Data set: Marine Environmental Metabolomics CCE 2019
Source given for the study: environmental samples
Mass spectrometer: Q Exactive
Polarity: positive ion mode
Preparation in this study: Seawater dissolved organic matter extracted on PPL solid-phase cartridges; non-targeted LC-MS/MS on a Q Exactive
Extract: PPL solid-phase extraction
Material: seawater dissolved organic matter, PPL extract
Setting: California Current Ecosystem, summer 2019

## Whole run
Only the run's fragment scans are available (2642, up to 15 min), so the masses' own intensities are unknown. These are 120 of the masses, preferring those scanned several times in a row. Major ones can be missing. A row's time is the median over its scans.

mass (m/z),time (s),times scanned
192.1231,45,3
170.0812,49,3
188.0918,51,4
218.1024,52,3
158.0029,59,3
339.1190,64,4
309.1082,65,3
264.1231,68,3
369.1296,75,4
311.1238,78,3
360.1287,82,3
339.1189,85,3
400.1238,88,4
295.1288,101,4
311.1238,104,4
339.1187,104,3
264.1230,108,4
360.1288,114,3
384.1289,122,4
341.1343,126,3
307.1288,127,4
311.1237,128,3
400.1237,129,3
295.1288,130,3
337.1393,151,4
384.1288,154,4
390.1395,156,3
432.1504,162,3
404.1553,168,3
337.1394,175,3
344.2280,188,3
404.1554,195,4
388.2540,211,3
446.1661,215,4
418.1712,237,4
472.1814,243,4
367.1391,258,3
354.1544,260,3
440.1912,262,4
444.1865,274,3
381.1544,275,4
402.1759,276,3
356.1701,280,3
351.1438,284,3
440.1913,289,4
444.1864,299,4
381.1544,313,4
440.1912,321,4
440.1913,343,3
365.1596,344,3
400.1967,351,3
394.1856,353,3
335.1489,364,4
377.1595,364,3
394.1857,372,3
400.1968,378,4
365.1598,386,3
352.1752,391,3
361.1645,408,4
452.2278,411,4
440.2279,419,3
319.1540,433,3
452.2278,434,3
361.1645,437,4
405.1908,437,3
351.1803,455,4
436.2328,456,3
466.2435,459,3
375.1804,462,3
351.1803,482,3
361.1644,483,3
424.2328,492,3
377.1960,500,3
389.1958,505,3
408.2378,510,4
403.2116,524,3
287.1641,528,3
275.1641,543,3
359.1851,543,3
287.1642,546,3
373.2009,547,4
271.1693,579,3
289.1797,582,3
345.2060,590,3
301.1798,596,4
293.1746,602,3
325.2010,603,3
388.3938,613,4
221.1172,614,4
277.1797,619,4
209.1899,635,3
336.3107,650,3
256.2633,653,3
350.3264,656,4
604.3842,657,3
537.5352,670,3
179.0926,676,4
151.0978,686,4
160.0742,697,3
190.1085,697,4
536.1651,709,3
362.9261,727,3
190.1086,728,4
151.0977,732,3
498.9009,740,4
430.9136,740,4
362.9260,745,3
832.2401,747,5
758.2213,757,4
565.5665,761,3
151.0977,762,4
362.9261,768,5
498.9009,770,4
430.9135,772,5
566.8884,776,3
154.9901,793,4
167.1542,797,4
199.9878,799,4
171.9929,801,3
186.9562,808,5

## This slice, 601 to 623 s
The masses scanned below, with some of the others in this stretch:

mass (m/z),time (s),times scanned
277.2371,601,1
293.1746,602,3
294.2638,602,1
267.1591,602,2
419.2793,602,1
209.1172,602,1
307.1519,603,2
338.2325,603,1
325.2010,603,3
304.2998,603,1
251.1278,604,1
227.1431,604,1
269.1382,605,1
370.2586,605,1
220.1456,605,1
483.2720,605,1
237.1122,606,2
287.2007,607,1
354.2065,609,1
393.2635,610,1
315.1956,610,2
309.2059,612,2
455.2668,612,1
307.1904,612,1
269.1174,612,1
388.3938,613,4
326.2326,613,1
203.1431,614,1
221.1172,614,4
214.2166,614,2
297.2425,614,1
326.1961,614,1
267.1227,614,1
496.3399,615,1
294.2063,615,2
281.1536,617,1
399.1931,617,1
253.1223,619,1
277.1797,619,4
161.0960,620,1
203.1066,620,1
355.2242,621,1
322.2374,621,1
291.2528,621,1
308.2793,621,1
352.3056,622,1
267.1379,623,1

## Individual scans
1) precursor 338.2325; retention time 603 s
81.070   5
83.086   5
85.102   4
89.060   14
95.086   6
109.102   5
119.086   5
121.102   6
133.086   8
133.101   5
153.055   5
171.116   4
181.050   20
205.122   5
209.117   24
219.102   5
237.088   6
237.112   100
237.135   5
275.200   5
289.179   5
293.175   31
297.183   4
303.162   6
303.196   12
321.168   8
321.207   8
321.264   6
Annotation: Ion formula C19H32NO4+; adduct and structure open. (p = 0.99).
Assigned peaks: 321.207 C19H29O4+; 303.196 C19H27O3+; 293.175 C17H25O4+; 237.112 C13H17O4+; 209.117 C12H17O3+; 181.050 C9H9O4+; 153.055 C8H9O3+; 133.101 C10H13+; 121.102 C9H13+; 119.086 C9H11+; 109.102 C8H13+; 95.086 C7H11+; 85.102 C6H13+; 83.086 C6H11+; 81.070 C6H9+

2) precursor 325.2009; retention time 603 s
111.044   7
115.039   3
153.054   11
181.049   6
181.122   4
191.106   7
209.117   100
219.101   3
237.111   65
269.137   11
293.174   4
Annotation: Ion formula C18H29O5+; adduct and structure open. This scan alone may not settle the call.

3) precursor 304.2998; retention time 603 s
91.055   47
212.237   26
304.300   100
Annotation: Benzododecinium, CCCCCCCCCCCC[N+](C)(C)Cc1ccccc1 or a close isomer (C21H38N, [M]+). (p = 0.97).
Assigned peaks: 304.300 C21H38N+ precursor; 212.237 C14H30N+; 91.055 C7H7+

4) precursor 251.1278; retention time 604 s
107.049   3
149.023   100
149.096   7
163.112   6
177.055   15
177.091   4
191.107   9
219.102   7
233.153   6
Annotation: Likely formula C14H18O4 ([M+H]+, ion C14H19O4+). (p = 0.93). Likely class: Benzene and substituted derivatives.
Assigned peaks: 219.102 C13H15O3+; 191.107 C12H15O2+; 177.091 C11H13O2+; 177.055 C10H9O3+; 163.112 C11H15O+; 149.096 C10H13O+; 149.023 C8H5O3+

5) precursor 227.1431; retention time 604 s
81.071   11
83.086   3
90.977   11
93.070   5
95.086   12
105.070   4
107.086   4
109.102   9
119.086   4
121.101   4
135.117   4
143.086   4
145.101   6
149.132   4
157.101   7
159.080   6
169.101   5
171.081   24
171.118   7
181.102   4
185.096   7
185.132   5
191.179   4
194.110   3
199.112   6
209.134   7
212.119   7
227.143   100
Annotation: Ion formula C16H19O+; adduct and structure open. (p = 1.00).
Assigned peaks: 227.143 C16H19O+ precursor; 212.119 C15H16O+•; 209.134 C16H17+; 199.112 C14H15O+; 194.110 C15H14+•; 185.132 C14H17+; 185.096 C13H13O+; 181.102 C14H13+; 171.118 C13H15+; 171.081 C12H11O+; 169.101 C13H13+; 159.080 C11H11O+; 145.101 C11H13+; 143.086 C11H11+; 135.117 C10H15+; 121.101 C9H13+; 119.086 C9H11+; 109.102 C8H13+; 107.086 C8H11+; 105.070 C8H9+; 95.086 C7H11+; 93.070 C7H9+; 83.086 C6H11+; 81.071 C6H9+

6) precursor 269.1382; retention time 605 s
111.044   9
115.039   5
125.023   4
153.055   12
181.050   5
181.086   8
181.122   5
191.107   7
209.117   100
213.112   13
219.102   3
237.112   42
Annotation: Ion formula C14H21O5+; adduct and structure open. (p = 1.00).
Assigned peaks: 237.112 C13H17O4+; 213.112 C11H17O4+; 209.117 C12H17O3+; 191.107 C12H15O2+; 181.122 C11H17O2+; 181.086 C10H13O3+; 181.050 C9H9O4+; 153.055 C8H9O3+; 115.039 C5H7O3+; 111.044 C6H7O2+

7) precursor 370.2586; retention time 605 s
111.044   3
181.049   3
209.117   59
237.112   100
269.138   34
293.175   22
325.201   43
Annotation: Tentative composition C20H36NO5+. (p = 0.58).
Assigned peaks: 325.201 C18H29O5+; 293.175 C17H25O4+; 269.138 C14H21O5+; 209.117 C12H17O3+

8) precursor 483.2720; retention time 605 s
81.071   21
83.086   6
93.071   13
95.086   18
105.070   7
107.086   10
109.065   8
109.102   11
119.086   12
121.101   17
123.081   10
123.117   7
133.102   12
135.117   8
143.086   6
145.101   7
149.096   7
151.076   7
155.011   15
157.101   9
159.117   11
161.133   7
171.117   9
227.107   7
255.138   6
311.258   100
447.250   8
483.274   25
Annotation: Likely formula C22H43O9P ([M+H]+, ion C22H44O9P+). (p = 0.93). Likely class: Glycerophospholipids.
Assigned peaks: 483.274 C22H44O9P+ precursor; 311.258 C19H35O3+; 255.138 C17H19O2+; 227.107 C15H15O2+; 171.117 C13H15+; 161.133 C12H17+; 159.117 C12H15+; 155.011 C3H8O5P+; 151.076 C9H11O2+; 149.096 C10H13O+; 145.101 C11H13+; 143.086 C11H11+; 135.117 C10H15+; 133.102 C10H13+; 123.117 C9H15+; 123.081 C8H11O+; 121.101 C9H13+; 119.086 C9H11+; 109.102 C8H13+; 109.065 C7H9O+; 107.086 C8H11+; 105.070 C8H9+; 95.086 C7H11+; 93.071 C7H9+; 83.086 C6H11+; 81.071 C6H9+

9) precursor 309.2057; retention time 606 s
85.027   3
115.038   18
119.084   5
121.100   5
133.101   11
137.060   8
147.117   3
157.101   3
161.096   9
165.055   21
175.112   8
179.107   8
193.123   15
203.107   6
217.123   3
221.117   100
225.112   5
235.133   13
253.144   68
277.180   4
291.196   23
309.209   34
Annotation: Ion formula C18H29O4+; adduct and structure open. (p = 0.98).
Assigned peaks: 309.209 C18H29O4+ precursor; 291.196 C18H27O3+; 253.144 C14H21O4+; 221.117 C13H17O3+; 193.123 C12H17O2+; 179.107 C11H15O2+; 175.112 C12H15O+; 165.055 C9H9O3+; 161.096 C11H13O+; 137.060 C8H9O2+; 133.101 C10H13+

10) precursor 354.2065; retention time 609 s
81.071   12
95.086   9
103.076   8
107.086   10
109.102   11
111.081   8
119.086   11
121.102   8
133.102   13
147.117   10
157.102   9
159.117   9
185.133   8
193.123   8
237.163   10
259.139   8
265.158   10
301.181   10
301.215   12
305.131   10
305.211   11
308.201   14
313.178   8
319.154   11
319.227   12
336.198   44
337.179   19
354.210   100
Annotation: Ion formula C22H28NO3+; adduct and structure open.

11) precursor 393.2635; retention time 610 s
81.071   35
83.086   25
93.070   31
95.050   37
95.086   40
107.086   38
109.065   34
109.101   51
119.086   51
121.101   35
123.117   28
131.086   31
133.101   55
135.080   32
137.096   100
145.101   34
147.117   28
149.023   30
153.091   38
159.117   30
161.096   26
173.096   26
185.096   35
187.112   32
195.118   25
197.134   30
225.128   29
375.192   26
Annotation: Likely formula C23H36O5 ([M+H]+, ion C23H37O5+). (p = 0.83).
Assigned peaks: 197.134 C15H17+; 195.118 C15H15+; 187.112 C13H15O+; 185.096 C13H13O+; 161.096 C11H13O+; 159.117 C12H15+; 153.091 C9H13O2+; 149.023 C8H5O3+; 147.117 C11H15+; 145.101 C11H13+; 137.096 C9H13O+; 135.080 C9H11O+; 133.101 C10H13+; 131.086 C10H11+; 123.117 C9H15+; 121.101 C9H13+; 119.086 C9H11+; 109.101 C8H13+; 109.065 C7H9O+; 107.086 C8H11+; 95.086 C7H11+; 95.050 C6H7O+; 93.070 C7H9+; 83.086 C6H11+; 81.071 C6H9+

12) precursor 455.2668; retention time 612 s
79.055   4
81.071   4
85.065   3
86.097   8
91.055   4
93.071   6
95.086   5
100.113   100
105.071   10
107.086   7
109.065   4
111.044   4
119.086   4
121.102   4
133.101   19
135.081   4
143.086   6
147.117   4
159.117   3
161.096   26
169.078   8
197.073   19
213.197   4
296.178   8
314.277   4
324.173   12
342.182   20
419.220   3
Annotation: By mass alone: 161.096 C11H13O+, 143.086 C11H11+, 133.101 C10H13+, 107.086 C8H11+, 105.071 C8H9+, 100.113 C6H14N+, 93.071 C7H9+, 86.097 C5H12N+. No formula scored well. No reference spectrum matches.

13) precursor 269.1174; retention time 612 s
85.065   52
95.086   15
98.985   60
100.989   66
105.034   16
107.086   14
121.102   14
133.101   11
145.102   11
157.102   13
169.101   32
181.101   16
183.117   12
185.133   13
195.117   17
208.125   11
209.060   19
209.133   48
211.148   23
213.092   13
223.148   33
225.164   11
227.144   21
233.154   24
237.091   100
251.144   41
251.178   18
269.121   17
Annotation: Mass differences fit CH4O to 237.091, C2H2O3 to 195.117, C3H2O3 to 183.117. By mass alone: 169.101 C13H13+, 145.102 C11H13+, 133.101 C10H13+, 121.102 C9H13+, 107.086 C8H11+, 95.086 C7H11+, 85.065 C5H9O+. No formula scored well. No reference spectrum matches.

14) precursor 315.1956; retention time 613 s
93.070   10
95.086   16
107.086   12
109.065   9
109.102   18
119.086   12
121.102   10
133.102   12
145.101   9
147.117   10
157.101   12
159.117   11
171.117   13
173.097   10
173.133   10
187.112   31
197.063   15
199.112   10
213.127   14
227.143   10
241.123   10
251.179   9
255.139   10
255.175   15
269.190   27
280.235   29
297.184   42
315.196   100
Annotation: Ion formula C20H27O3+; adduct and structure open. (p = 1.00).
Assigned peaks: 315.196 C20H27O3+ precursor; 269.190 C19H25O+; 255.175 C18H23O+; 255.139 C17H19O2+; 251.179 C19H23+; 241.123 C16H17O2+; 227.143 C16H19O+; 213.127 C15H17O+; 199.112 C14H15O+; 187.112 C13H15O+; 173.133 C13H17+; 171.117 C13H15+; 159.117 C12H15+; 147.117 C11H15+; 145.101 C11H13+; 133.102 C10H13+; 121.102 C9H13+; 119.086 C9H11+; 109.102 C8H13+; 109.065 C7H9O+; 107.086 C8H11+; 95.086 C7H11+; 93.070 C7H9+

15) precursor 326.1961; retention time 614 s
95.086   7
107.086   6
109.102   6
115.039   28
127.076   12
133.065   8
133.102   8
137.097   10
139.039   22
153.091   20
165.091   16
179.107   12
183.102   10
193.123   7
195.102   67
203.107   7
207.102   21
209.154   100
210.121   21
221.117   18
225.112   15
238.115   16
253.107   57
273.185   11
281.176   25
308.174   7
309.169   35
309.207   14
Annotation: Likely formula C17H24O5 ([M+NH4]+, ion C17H28NO5+). (p = 0.85).
Assigned peaks: 281.176 C16H25O4+; 253.107 C13H17O5+; 225.112 C12H17O4+; 221.117 C13H17O3+; 209.154 C13H21O2+; 207.102 C12H15O3+; 195.102 C11H15O3+; 193.123 C12H17O2+; 183.102 C10H15O3+; 179.107 C11H15O2+; 165.091 C10H13O2+; 153.091 C9H13O2+; 139.039 C7H7O3+; 137.097 C9H13O+; 133.102 C10H13+; 133.065 C9H9O+; 127.076 C7H11O2+; 115.039 C5H7O3+; 109.102 C8H13+; 107.086 C8H11+; 95.086 C7H11+

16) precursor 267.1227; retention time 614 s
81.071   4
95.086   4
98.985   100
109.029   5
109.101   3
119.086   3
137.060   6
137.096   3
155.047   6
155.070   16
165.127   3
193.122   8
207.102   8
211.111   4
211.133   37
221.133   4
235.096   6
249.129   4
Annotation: Tentative composition C14H19O5+. Much of the strong signal is not assigned to this ion.

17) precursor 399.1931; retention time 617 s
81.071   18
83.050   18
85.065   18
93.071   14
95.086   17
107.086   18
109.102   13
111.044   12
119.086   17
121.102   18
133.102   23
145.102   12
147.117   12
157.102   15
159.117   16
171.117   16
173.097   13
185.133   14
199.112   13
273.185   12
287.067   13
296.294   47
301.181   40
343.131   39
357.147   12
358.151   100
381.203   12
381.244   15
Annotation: Mass differences fit C3H6 to 357.147, C4H8 to 343.131. By mass alone: 171.117 C13H15+, 159.117 C12H15+, 145.102 C11H13+, 133.102 C10H13+, 121.102 C9H13+, 119.086 C9H11+, 111.044 C6H7O2+, 109.102 C8H13+, 107.086 C8H11+, 95.086 C7H11+, 93.071 C7H9+, 85.065 C5H9O+, 83.050 C5H7O+, 81.071 C6H9+. No formula scored well. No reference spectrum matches.

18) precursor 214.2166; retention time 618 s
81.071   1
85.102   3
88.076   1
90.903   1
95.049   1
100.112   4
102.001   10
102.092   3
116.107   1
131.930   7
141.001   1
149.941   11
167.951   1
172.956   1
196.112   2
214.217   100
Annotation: Tentative composition C13H28NO+.

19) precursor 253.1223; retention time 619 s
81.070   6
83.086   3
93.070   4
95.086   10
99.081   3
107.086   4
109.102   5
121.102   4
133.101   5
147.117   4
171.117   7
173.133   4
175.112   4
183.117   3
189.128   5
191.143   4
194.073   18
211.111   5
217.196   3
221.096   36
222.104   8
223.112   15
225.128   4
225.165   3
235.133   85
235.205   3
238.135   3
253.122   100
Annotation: Ion formula C17H17O2+; adduct and structure open. This scan alone may not settle the call.

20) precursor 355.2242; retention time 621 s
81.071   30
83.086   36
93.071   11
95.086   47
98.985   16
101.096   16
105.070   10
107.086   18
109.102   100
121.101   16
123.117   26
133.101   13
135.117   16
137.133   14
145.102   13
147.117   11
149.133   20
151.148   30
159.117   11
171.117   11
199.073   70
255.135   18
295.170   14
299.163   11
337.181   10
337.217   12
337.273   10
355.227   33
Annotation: Likely formula C16H35O6P ([M+H]+, ion C16H36O6P+). (p = 0.89). Likely class: Organic phosphoric acids and derivatives. This scan alone may not settle the call.
Chance of each structure for C16H35O6P [M+H]+: 0.18 CCCCOCCOP(=O)(OCCCC)OCCOCCCC (in silico); 0.82 not listed
Assigned peaks: 355.227 C16H36O6P+ precursor; 299.163 C12H28O6P+; 199.073 C6H16O5P+; 171.117 C13H15+; 159.117 C12H15+; 151.148 C11H19+; 149.133 C11H17+; 147.117 C11H15+; 145.102 C11H13+; 137.133 C10H17+; 135.117 C10H15+; 133.101 C10H13+; 123.117 C9H15+; 121.101 C9H13+; 109.102 C8H13+; 107.086 C8H11+; 105.070 C8H9+; 101.096 C6H13O+; 98.985 H4O4P+; 95.086 C7H11+; 93.071 C7H9+; 83.086 C6H11+; 81.071 C6H9+

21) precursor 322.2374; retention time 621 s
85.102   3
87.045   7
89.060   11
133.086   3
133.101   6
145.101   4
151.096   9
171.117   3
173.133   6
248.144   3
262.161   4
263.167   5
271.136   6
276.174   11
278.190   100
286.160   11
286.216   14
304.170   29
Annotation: Likely formula C19H28O3 ([M+NH4]+, ion C19H32NO3+). Much of the strong signal is not assigned to this ion.

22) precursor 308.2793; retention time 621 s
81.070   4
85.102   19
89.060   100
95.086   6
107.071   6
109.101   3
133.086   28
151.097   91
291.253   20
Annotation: Tentatively 2-[2-(2-decoxyethoxy)ethoxy]ethanol, CCCCCCCCCCOCCOCCOCCO or a related isomer (C16H34O4, [M+NH4]+). (p = 0.56). Likely class: Organooxygen compounds.
Assigned peaks: 291.253 C16H35O4+; 151.097 C6H15O4+; 107.071 C4H11O3+; 95.086 C7H11+; 85.102 C6H13+; 81.070 C6H9+

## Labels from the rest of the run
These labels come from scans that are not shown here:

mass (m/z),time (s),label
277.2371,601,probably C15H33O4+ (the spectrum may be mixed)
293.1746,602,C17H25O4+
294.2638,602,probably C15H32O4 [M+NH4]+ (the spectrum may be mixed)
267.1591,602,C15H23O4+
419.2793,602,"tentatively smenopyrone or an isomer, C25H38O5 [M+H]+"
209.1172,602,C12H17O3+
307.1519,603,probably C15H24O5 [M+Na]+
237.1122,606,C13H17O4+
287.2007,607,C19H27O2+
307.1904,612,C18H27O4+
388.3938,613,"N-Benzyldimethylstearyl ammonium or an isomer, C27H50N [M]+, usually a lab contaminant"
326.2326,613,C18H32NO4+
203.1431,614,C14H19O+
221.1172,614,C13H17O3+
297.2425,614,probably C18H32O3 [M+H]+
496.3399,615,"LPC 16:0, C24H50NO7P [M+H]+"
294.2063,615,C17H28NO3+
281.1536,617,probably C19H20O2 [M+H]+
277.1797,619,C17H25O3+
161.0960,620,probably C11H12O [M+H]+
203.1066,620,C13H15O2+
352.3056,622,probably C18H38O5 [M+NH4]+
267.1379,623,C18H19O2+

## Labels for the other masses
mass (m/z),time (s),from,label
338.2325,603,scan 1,C19H32NO4+
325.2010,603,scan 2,probably C18H29O5+
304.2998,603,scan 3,"Benzododecinium or an isomer, C21H38N [M]+, usually a lab contaminant"
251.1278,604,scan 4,probably C14H18O4 [M+H]+
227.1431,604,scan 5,C16H19O+
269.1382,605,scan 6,C14H21O5+
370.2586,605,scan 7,tentatively C20H36NO5+
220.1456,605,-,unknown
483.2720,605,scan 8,probably C22H43O9P [M+H]+
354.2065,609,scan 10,probably C22H28NO3+
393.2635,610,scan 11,probably C23H36O5 [M+H]+
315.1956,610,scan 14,C20H27O3+
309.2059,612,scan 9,C18H29O4+
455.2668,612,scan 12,unknown
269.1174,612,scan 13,unknown
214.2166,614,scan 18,tentatively C13H28NO+
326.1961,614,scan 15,probably C17H24O5 [M+NH4]+
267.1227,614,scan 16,tentatively C14H19O5+ (the spectrum may be mixed)
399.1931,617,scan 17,unknown
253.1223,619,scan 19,probably C17H17O2+
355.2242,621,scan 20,probably C16H35O6P [M+H]+
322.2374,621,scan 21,probably C19H28O3 [M+NH4]+ (the spectrum may be mixed)
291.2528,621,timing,"probably [M+H]+ of the molecule that gives 308.2793 (tentatively 2-[2-(2-decoxyethoxy)ethoxy]ethanol or an isomer), usually a lab contaminant"
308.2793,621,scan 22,"tentatively 2-[2-(2-decoxyethoxy)ethoxy]ethanol or an isomer, C16H34O4 [M+NH4]+, usually a lab contaminant"

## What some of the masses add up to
- At 621 s, 2 masses probably come from one molecule, tentatively 2-[2-(2-decoxyethoxy)ethoxy]ethanol or an isomer (C16H34O4), usually a lab contaminant: 308.2793 [M+NH4]+ and 291.2528 [M+H]+.